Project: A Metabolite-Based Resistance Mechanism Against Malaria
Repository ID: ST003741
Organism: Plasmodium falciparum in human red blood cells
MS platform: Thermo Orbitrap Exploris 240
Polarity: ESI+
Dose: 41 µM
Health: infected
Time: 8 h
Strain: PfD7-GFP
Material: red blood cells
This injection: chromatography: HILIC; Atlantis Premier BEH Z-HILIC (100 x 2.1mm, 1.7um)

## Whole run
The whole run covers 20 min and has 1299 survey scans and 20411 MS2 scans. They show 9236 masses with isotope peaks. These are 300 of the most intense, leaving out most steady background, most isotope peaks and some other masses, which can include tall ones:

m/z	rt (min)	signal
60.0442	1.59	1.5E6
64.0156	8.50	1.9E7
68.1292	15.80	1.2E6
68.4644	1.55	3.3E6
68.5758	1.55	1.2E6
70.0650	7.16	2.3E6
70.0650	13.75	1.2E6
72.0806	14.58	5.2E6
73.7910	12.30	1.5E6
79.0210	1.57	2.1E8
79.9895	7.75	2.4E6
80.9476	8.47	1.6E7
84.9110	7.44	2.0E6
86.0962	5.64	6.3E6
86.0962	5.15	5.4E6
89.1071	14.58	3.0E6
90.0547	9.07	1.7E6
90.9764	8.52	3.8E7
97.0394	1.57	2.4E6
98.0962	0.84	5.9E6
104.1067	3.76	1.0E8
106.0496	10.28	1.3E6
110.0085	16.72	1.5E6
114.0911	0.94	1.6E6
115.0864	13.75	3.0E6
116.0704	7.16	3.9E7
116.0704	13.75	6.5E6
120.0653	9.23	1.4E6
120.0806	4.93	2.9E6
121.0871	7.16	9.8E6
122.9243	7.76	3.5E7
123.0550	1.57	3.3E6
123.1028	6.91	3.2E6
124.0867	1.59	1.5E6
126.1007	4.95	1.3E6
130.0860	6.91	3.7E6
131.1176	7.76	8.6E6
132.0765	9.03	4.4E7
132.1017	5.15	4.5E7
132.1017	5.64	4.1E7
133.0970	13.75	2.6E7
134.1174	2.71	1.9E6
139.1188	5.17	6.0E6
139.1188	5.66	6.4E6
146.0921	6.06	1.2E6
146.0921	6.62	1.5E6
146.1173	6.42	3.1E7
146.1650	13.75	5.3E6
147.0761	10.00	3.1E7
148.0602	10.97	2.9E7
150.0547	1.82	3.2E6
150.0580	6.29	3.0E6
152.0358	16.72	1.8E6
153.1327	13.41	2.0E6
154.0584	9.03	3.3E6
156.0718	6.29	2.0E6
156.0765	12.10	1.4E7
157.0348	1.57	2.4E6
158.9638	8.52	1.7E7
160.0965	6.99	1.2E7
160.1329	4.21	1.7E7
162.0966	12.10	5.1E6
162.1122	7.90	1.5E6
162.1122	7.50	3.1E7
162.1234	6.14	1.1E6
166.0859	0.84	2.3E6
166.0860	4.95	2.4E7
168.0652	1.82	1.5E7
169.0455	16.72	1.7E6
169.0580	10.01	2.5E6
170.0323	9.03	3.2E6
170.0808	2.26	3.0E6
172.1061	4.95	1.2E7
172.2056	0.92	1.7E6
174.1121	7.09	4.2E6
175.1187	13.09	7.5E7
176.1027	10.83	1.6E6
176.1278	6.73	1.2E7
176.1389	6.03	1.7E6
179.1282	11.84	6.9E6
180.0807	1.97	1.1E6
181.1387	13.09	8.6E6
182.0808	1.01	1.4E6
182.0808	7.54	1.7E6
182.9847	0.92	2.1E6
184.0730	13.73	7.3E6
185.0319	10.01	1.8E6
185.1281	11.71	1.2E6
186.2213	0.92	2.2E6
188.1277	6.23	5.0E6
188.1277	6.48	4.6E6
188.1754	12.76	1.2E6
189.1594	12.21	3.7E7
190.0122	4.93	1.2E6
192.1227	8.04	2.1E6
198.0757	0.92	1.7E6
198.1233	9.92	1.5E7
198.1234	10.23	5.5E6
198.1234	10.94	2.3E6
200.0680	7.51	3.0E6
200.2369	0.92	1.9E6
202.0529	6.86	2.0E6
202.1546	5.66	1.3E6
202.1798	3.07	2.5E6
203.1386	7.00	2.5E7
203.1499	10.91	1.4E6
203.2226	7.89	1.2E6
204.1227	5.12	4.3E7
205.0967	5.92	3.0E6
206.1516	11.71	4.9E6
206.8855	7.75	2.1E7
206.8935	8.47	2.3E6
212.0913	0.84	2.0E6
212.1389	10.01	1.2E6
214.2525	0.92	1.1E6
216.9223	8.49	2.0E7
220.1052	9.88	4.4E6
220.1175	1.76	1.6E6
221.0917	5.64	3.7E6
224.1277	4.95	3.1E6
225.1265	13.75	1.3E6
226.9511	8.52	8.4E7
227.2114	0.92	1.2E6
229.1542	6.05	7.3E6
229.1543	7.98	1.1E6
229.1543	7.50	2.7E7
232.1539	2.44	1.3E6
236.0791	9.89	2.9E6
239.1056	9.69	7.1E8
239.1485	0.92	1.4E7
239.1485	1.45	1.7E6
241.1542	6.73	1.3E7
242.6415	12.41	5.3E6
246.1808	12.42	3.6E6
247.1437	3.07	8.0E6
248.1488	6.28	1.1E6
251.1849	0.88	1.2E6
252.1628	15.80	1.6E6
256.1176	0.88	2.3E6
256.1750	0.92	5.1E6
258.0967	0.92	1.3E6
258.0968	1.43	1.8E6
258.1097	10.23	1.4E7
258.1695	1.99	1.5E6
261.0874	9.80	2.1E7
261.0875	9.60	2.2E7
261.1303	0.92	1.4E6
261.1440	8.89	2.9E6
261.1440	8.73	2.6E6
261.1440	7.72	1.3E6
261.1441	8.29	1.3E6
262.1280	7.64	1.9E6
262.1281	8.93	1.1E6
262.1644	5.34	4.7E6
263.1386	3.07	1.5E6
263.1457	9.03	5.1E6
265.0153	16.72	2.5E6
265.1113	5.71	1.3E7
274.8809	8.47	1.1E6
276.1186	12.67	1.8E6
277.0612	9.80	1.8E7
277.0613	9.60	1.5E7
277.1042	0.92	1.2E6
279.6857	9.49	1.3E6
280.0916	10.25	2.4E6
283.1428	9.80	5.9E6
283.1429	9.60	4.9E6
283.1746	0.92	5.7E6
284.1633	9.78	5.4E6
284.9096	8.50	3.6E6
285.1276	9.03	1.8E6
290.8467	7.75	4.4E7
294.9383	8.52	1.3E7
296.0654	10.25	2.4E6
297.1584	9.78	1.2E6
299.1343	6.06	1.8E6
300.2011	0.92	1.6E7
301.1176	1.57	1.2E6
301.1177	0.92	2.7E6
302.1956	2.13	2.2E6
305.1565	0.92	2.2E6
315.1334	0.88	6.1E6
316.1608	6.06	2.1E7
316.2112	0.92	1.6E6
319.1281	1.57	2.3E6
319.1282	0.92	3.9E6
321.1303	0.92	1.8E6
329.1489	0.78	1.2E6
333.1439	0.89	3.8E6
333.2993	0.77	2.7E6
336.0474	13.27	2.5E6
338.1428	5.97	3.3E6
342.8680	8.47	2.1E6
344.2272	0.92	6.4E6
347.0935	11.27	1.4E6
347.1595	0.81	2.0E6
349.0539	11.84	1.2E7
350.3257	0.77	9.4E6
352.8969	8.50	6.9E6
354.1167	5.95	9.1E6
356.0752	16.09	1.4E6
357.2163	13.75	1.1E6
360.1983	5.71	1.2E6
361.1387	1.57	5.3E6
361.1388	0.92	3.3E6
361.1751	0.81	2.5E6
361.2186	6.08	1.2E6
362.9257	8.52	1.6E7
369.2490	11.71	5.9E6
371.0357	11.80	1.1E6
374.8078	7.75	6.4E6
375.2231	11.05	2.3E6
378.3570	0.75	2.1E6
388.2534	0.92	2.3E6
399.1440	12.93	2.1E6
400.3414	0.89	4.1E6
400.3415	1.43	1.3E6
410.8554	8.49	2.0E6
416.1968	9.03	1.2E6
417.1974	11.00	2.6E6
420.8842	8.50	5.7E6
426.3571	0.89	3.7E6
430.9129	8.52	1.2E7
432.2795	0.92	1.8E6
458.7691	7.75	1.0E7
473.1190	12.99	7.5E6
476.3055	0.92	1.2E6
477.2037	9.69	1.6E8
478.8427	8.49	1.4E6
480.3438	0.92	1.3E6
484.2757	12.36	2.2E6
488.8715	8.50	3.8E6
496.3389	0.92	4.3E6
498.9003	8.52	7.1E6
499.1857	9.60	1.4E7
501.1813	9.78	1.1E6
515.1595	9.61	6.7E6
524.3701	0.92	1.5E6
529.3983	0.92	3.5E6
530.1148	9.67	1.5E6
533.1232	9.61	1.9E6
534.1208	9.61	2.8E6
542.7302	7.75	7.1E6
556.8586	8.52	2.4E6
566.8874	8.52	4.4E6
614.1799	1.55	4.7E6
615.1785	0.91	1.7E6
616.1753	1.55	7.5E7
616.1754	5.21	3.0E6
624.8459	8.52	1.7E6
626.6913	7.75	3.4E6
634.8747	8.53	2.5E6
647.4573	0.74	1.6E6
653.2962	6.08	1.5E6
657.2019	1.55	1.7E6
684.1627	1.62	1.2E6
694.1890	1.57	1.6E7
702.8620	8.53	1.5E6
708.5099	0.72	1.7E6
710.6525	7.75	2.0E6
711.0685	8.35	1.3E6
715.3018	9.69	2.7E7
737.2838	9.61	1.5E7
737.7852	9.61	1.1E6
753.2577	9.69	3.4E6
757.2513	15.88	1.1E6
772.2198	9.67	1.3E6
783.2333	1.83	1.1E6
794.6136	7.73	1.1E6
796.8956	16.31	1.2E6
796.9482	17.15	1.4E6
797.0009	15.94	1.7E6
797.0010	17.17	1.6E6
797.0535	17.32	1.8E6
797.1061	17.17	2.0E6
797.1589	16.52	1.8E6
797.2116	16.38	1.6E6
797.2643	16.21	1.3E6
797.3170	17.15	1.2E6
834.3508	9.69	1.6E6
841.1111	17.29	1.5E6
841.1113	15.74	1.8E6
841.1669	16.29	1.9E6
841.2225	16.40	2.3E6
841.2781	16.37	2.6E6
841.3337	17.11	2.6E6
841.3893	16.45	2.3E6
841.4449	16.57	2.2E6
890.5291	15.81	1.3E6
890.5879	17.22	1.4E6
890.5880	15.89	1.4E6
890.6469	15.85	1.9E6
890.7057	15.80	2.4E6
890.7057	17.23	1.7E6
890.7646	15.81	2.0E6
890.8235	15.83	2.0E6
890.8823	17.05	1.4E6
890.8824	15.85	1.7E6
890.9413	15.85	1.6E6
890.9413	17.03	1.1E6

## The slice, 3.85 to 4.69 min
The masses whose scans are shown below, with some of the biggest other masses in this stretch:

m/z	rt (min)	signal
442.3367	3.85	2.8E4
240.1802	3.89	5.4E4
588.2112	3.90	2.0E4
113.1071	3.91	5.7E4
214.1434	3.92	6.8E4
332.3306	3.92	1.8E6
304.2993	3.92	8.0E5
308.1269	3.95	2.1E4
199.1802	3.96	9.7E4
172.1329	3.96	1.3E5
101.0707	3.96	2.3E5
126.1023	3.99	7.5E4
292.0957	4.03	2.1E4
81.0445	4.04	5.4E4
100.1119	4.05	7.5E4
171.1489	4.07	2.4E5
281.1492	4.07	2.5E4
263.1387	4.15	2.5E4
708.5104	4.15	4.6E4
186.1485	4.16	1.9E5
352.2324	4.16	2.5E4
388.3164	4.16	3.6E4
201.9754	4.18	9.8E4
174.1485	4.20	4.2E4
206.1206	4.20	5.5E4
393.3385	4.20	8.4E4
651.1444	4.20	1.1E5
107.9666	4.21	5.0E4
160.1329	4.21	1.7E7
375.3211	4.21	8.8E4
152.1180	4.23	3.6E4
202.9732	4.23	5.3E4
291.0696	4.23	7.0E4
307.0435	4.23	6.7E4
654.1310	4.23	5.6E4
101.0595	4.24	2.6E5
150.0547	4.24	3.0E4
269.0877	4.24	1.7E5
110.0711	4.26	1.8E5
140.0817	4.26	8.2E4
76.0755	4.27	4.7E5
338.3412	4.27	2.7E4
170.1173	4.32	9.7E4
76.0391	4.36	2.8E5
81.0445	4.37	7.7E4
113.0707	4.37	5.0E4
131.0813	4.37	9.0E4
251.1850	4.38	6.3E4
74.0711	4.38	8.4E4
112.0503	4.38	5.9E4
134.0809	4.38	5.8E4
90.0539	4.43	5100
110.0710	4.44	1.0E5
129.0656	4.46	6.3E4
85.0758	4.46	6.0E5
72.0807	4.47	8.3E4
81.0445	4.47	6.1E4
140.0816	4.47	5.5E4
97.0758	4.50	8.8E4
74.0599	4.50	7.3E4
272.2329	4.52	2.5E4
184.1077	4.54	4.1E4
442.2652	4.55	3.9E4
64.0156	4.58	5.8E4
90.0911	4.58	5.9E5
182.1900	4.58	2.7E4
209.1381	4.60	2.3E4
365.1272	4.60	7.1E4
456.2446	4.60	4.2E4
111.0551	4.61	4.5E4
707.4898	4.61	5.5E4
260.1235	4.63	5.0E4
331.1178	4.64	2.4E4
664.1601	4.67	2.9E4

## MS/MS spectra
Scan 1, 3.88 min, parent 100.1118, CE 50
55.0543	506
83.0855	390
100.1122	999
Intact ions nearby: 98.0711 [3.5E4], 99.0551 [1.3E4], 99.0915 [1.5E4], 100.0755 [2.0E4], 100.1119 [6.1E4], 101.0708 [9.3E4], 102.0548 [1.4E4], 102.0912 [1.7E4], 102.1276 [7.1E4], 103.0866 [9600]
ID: Ion formula C6H14N+; adduct and structure open.
Peaks: m/z 100.1122 precursor | m/z 83.0855 C6H11+ | m/z 55.0543 C4H7+

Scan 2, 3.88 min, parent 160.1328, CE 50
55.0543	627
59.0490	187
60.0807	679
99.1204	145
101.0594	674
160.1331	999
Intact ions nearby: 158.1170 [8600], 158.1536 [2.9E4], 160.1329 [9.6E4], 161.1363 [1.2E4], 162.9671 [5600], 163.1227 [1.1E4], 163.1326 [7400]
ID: Ion formula C8H18NO2+; adduct and structure open.
Peaks: m/z 160.1331 precursor | m/z 101.0594 C5H9O2+ | m/z 60.0807 C3H10N+ | m/z 59.0490 C3H7O+ | m/z 55.0543 C4H7+

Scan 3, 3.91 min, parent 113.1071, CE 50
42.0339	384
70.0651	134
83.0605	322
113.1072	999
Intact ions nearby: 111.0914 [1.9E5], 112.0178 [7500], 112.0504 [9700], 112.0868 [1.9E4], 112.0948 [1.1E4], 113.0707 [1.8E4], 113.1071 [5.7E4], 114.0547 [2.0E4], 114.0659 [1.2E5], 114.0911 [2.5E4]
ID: Ion formula C6H13N2+; adduct and structure open.
Peaks: m/z 113.1072 precursor | m/z 83.0605 C4H7N2+ | m/z 70.0651 C4H8N+ | m/z 42.0339 C2H4N+

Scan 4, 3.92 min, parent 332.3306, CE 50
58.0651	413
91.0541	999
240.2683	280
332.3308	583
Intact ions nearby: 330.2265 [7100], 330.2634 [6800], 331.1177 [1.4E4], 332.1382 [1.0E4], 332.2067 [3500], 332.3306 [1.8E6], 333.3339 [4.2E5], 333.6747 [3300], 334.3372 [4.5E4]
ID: Benzyl-dimethyl-tetradecylammonium, CCCCCCCCCCCCCC[N+](C)(C)Cc1ccccc1 or a close isomer (C23H42N, [M]+). Class: Benzene and substituted derivatives.
Peaks: m/z 332.3308 precursor | m/z 240.2683 C16H34N+ | m/z 91.0541 C7H7+ | m/z 58.0651 C3H8N+

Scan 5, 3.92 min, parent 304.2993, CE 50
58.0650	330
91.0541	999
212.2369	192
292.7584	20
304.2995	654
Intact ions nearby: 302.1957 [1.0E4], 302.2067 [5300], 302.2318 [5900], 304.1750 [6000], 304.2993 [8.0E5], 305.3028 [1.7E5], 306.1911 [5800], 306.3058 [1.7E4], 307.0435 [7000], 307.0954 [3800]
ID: Ion formula C21H38N+; adduct and structure open. Class: Benzene and substituted derivatives.
Peaks: m/z 304.2995 precursor | m/z 212.2369 C14H30N+ | m/z 91.0541 C7H7+ | m/z 58.0650 C3H8N+

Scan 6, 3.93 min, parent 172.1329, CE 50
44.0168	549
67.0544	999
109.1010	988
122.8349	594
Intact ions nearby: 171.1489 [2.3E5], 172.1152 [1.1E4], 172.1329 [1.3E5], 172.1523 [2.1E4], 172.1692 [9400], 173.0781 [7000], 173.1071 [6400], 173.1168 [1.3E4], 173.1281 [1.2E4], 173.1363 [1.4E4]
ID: Ion formula C9H18NO2+; adduct and structure open.
Peaks: m/z 109.1010 C8H13+ | m/z 67.0544 C5H7+

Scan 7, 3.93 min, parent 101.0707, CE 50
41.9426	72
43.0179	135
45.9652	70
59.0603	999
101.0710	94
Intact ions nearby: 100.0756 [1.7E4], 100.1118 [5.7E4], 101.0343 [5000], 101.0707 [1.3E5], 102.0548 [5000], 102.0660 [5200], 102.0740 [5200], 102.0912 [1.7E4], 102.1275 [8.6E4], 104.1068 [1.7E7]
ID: Ion formula C4H9N2O+; adduct and structure open.
Peaks: m/z 101.0710 precursor | m/z 59.0603 C2H7N2+ | m/z 43.0179 C2H3O+

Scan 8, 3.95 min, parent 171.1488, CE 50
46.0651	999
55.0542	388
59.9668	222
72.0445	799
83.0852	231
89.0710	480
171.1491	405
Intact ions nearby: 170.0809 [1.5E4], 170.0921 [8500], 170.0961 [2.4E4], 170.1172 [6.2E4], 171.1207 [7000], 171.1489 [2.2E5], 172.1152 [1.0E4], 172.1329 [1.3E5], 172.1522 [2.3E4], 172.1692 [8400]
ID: Best structure, with high confidence: 3-Cyclohexyl-1,1-dimethylurea, CN(C)C(=O)NC1CCCCC1 (C9H18N2O, [M+H]+). Class: Organic carbonic acids and derivatives.
Peaks: m/z 171.1491 precursor | m/z 89.0710 C3H9N2O+ | m/z 83.0852 C6H11+ (*C1CCCCC1) | m/z 72.0445 C3H6NO+ | m/z 55.0542 C4H7+ | m/z 46.0651 C2H8N+
Ranked candidates for C9H18N2O [M+H]+: 3-Cyclohexyl-1,1-dimethylurea, CN(C)C(=O)NC1CCCCC1: 92% | none of these: 8%

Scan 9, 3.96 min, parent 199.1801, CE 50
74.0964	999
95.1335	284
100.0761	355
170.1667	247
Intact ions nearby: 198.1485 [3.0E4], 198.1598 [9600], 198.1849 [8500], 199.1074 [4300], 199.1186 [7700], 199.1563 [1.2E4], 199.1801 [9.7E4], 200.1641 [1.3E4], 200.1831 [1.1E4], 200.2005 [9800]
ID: Ion formula C11H23N2O+; adduct and structure open. Class: Organic carbonic acids and derivatives.
Peaks: m/z 100.0761 C5H10NO+ | m/z 74.0964 C4H12N+
Ranked candidates for C11H22N2O [M+H]+: 3-cyclohexyl-1,1-diethylurea, CCN(CC)C(=O)NC1CCCCC1: 29% | none of these: 71%

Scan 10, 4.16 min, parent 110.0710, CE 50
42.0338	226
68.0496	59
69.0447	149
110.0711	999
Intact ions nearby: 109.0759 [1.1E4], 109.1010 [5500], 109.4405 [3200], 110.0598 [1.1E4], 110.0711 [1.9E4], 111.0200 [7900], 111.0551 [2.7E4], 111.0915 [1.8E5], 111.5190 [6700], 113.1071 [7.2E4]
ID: Ion formula C5H8N3+; adduct and structure open.
Peaks: m/z 110.0711 precursor | m/z 69.0447 C3H5N2+ | m/z 68.0496 C4H6N+ | m/z 42.0338 C2H4N+

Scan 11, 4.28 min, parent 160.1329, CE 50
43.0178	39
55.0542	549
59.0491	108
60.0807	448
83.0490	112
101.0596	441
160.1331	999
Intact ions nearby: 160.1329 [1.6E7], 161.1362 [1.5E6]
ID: Ion formula C8H18NO2+; adduct and structure open.
Peaks: m/z 160.1331 precursor | m/z 101.0596 C5H9O2+ | m/z 83.0490 C5H7O+ | m/z 60.0807 C3H10N+ | m/z 59.0491 C3H7O+ | m/z 55.0542 C4H7+ | m/z 43.0178 C2H3O+

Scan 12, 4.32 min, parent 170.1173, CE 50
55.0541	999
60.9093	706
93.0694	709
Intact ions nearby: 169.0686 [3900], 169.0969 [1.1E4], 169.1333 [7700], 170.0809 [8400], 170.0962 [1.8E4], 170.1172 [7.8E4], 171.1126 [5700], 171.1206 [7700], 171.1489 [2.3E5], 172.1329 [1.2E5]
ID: Ion formula C9H16NO2+; adduct and structure open.
Peaks: m/z 93.0694 C7H9+ | m/z 55.0541 C4H7+

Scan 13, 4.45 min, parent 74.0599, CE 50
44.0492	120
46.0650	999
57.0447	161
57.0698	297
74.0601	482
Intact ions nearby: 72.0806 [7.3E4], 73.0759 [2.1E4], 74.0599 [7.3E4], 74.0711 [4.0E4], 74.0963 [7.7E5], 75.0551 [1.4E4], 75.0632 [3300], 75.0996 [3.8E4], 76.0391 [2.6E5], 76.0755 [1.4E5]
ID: C3H8NO+; most likely C3H7NO as [M+H]+. No structure assigned. Class: Carboxylic acids and derivatives. The spectrum may be mixed.
Peaks: m/z 74.0601 precursor | m/z 46.0650 C2H8N+ | m/z 44.0492 C2H6N+
Ranked candidates for C3H7NO [M+H]+: Dimethylformamide, CN(C)C=O: 38% | N-Methylacetamide, CNC(C)=O: 10% | Propanamide, CCC(N)=O: 3% | 2-methyloxiran-2-amine, CC1(N)CO1: 3% | none of these: 46%

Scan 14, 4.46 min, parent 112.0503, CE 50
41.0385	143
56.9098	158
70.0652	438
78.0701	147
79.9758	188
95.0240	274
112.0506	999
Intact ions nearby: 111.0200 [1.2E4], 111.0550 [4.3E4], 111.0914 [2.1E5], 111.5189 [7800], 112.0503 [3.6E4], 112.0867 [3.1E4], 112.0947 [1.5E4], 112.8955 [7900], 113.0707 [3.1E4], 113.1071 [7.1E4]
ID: Tentative composition C4H6N3O+. The spectrum may be mixed.

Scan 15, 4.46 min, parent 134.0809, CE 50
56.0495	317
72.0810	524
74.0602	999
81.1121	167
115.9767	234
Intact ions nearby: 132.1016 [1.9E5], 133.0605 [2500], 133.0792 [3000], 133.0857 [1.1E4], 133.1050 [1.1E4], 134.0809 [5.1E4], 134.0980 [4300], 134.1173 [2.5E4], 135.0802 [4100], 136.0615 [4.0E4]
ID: C5H12NO3+; most likely C5H11NO3 as [M+H]+. No structure assigned. Class: Carboxylic acids and derivatives.
Peaks: m/z 74.0602 C3H8NO+ | m/z 72.0810 C4H10N+ | m/z 56.0495 C3H6N+

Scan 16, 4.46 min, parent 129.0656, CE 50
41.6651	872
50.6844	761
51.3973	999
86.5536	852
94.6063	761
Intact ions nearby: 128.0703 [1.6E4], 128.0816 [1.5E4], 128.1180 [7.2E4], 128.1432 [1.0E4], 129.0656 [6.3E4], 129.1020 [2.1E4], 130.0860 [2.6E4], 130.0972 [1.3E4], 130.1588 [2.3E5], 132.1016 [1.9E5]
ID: Ion formula C5H9N2O2+; adduct and structure open. A better scan would help confirm this. Much of the strong signal is not assigned to this ion.

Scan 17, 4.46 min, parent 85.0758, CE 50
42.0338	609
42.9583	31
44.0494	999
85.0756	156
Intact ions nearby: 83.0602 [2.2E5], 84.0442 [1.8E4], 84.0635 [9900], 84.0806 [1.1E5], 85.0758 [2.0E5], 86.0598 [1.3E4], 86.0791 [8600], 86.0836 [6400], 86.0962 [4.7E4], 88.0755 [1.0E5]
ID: Tentative composition C4H9N2+.
Peaks: m/z 85.0756 precursor | m/z 44.0494 C2H6N+ | m/z 42.0338 C2H4N+

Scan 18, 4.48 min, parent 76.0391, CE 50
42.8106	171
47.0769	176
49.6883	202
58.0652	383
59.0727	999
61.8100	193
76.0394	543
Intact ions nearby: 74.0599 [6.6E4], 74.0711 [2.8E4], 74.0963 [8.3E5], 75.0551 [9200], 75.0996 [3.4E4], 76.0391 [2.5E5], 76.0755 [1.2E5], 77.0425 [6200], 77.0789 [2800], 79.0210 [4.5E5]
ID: Tentative composition C2H6NO2+. Much of the strong signal is not assigned to this ion.

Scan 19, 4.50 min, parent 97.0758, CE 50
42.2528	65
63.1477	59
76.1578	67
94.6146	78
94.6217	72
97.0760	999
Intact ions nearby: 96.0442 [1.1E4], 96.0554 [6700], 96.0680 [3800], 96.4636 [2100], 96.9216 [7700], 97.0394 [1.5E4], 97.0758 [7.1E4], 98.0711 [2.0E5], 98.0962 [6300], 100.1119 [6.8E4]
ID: Ion formula C5H9N2+; adduct and structure open. A better scan would help confirm this.

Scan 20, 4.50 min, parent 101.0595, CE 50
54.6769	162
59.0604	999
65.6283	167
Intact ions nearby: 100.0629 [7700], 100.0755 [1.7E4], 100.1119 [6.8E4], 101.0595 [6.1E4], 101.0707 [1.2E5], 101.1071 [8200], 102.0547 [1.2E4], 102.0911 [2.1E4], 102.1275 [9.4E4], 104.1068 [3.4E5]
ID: This mass peaks at the same time as that of scan 2, whose fragments include this mass, so it may be a piece formed before the scan. From this scan alone: Ion formula C5H9O2+; adduct and structure open. A better scan would help confirm this. Much of the strong signal is not assigned to this ion. The spectrum may be mixed.

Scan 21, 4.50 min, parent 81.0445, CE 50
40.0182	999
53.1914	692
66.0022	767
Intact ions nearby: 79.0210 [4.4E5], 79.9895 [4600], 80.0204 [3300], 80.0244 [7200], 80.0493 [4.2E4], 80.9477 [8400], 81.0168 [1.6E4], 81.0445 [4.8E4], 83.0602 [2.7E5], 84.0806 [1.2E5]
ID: Ion formula C4H5N2+; adduct and structure open. A better scan would help confirm this.

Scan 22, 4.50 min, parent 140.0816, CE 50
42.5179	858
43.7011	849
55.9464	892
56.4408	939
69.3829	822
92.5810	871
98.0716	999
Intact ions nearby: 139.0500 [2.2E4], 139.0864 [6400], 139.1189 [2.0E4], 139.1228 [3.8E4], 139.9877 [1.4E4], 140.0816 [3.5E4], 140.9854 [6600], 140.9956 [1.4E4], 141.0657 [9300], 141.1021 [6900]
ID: Ion formula C6H10N3O+; adduct and structure open. A better scan would help confirm this. Much of the strong signal is not assigned to this ion.

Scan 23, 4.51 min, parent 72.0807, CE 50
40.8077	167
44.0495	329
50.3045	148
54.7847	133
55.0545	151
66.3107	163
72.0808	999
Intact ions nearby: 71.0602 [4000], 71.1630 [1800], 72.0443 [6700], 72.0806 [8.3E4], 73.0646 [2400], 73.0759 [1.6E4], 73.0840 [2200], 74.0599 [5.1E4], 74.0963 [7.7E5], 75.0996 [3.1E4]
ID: C4H10N+; most likely C4H9N as [M+H]+. No structure assigned.

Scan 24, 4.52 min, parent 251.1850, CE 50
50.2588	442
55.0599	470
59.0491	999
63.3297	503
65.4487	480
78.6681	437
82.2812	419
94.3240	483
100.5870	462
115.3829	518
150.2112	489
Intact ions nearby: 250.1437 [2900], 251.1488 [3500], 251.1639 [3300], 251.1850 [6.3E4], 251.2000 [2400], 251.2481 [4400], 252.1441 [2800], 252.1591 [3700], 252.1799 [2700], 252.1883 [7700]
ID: Ion formula C12H27O5+; adduct and structure open. A better scan would help confirm this. Much of the strong signal is not assigned to this ion.

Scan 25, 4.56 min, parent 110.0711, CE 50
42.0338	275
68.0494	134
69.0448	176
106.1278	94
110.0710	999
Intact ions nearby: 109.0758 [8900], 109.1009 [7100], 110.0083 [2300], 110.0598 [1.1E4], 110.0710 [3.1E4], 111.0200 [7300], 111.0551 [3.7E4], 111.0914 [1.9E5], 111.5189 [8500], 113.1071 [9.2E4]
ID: Ion formula C5H8N3+; adduct and structure open.
Peaks: m/z 110.0710 precursor | m/z 69.0448 C3H5N2+ | m/z 68.0494 C4H6N+ | m/z 42.0338 C2H4N+

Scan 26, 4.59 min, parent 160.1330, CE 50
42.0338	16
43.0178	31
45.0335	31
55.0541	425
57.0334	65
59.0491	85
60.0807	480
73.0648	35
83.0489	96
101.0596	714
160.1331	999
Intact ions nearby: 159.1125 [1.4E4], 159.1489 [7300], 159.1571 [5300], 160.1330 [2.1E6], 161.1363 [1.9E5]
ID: Ion formula C8H18NO2+; adduct and structure open.
Peaks: m/z 160.1331 precursor | m/z 101.0596 C5H9O2+ | m/z 83.0489 C5H7O+ | m/z 73.0648 C4H9O+ | m/z 60.0807 C3H10N+ | m/z 59.0491 C3H7O+ | m/z 57.0334 C3H5O+ | m/z 55.0541 C4H7+ | m/z 45.0335 C2H5O+ | m/z 43.0178 C2H3O+

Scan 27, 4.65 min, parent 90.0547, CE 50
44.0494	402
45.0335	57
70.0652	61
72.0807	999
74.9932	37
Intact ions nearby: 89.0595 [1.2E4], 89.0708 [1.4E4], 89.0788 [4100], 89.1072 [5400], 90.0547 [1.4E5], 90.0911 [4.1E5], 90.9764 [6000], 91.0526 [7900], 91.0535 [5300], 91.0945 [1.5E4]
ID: C3H8NO2+; most likely C3H7NO2 as [M+H]+. No structure assigned. The spectrum may be mixed.

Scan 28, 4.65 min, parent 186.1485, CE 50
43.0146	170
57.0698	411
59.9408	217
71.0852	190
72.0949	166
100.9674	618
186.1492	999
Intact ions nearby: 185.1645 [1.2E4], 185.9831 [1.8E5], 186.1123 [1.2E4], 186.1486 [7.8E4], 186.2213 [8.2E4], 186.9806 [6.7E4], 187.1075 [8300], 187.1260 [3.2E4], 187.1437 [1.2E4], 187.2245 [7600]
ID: Tentative composition C10H20NO2+. The spectrum may be mixed.

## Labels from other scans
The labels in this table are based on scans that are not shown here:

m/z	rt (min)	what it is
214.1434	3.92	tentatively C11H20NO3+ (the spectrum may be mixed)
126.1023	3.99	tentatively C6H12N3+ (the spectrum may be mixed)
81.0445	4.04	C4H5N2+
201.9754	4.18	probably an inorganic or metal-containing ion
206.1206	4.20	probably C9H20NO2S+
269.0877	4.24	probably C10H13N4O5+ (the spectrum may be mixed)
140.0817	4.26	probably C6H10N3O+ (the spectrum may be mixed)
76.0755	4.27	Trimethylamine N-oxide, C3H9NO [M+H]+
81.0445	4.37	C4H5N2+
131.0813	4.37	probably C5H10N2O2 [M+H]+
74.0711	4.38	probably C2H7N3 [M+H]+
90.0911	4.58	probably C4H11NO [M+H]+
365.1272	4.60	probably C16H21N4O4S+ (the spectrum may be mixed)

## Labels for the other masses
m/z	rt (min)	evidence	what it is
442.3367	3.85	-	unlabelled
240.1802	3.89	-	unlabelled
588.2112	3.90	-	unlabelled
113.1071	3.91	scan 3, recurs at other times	C6H13N2+ (perhaps background, or a peak's tail)
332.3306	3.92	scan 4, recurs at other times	Benzyl-dimethyl-tetradecylammonium or an isomer, C23H42N [M]+, usually a lab contaminant (perhaps background, or a peak's tail)
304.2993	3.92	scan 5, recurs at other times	C21H38N+ (perhaps background, or a peak's tail)
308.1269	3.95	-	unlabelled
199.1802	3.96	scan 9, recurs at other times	C11H23N2O+ (perhaps background, or a peak's tail)
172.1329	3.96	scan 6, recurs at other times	C9H18NO2+ (perhaps background, or a peak's tail)
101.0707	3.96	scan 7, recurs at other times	C4H9N2O+ (perhaps background, or a peak's tail)
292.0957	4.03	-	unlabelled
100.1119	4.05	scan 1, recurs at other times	C6H14N+ (perhaps background, or a peak's tail)
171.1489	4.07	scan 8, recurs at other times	3-Cyclohexyl-1,1-dimethylurea, C9H18N2O [M+H]+ (perhaps background, or a peak's tail)
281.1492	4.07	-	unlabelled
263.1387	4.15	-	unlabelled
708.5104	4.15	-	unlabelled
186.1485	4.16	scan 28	tentatively C10H20NO2+ (the spectrum may be mixed)
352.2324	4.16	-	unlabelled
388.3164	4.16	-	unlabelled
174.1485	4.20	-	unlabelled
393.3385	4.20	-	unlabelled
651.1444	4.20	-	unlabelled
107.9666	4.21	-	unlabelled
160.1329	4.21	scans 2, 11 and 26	C8H18NO2+
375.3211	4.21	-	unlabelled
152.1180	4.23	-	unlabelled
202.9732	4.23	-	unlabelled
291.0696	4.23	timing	probably [M+Na]+ of the molecule that gives 269.0877 (C10H12N4O5)
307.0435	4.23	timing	probably [M+K]+ of the molecule that gives 269.0877 (C10H12N4O5)
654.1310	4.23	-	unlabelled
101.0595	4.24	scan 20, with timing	C5H9O2+, probably an in-source fragment of the molecule that gives 160.1329 (C8H18NO2+)
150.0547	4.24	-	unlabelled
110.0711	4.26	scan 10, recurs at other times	C5H8N3+ (perhaps background, or a peak's tail)
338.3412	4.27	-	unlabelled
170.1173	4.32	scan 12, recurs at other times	C9H16NO2+ (perhaps background, or a peak's tail)
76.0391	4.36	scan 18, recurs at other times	tentatively C2H6NO2+ (the spectrum may be mixed) (perhaps background, or a peak's tail)
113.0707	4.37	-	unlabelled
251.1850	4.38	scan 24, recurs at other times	probably C12H27O5+ (the spectrum may be mixed) (perhaps background, or a peak's tail)
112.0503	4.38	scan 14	tentatively C4H6N3O+ (the spectrum may be mixed)
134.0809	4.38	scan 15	probably C5H11NO3 [M+H]+
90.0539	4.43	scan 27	probably C3H7NO2 [M+H]+ (the spectrum may be mixed)
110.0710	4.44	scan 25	C5H8N3+
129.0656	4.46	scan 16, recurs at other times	probably C5H9N2O2+ (the spectrum may be mixed) (perhaps background, or a peak's tail)
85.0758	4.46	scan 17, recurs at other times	tentatively C4H9N2+ (perhaps background, or a peak's tail)
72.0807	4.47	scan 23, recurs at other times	probably C4H9N [M+H]+ (perhaps background, or a peak's tail)
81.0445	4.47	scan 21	probably C4H5N2+
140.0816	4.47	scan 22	probably C6H10N3O+ (the spectrum may be mixed)
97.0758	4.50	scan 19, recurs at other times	probably C5H9N2+ (perhaps background, or a peak's tail)
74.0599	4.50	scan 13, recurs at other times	probably C3H7NO [M+H]+ (the spectrum may be mixed) (perhaps background, or a peak's tail)
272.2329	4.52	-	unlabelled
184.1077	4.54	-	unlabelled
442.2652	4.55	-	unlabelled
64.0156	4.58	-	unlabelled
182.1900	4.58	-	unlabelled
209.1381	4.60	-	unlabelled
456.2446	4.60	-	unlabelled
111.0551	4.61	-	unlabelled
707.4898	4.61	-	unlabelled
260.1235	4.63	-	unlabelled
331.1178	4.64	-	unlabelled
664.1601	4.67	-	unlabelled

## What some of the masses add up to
- At 4.24 min, 3 masses probably come from one molecule, C10H12N4O5: 269.0877 [M+H]+, 291.0696 [M+Na]+ and 307.0435 [M+K]+.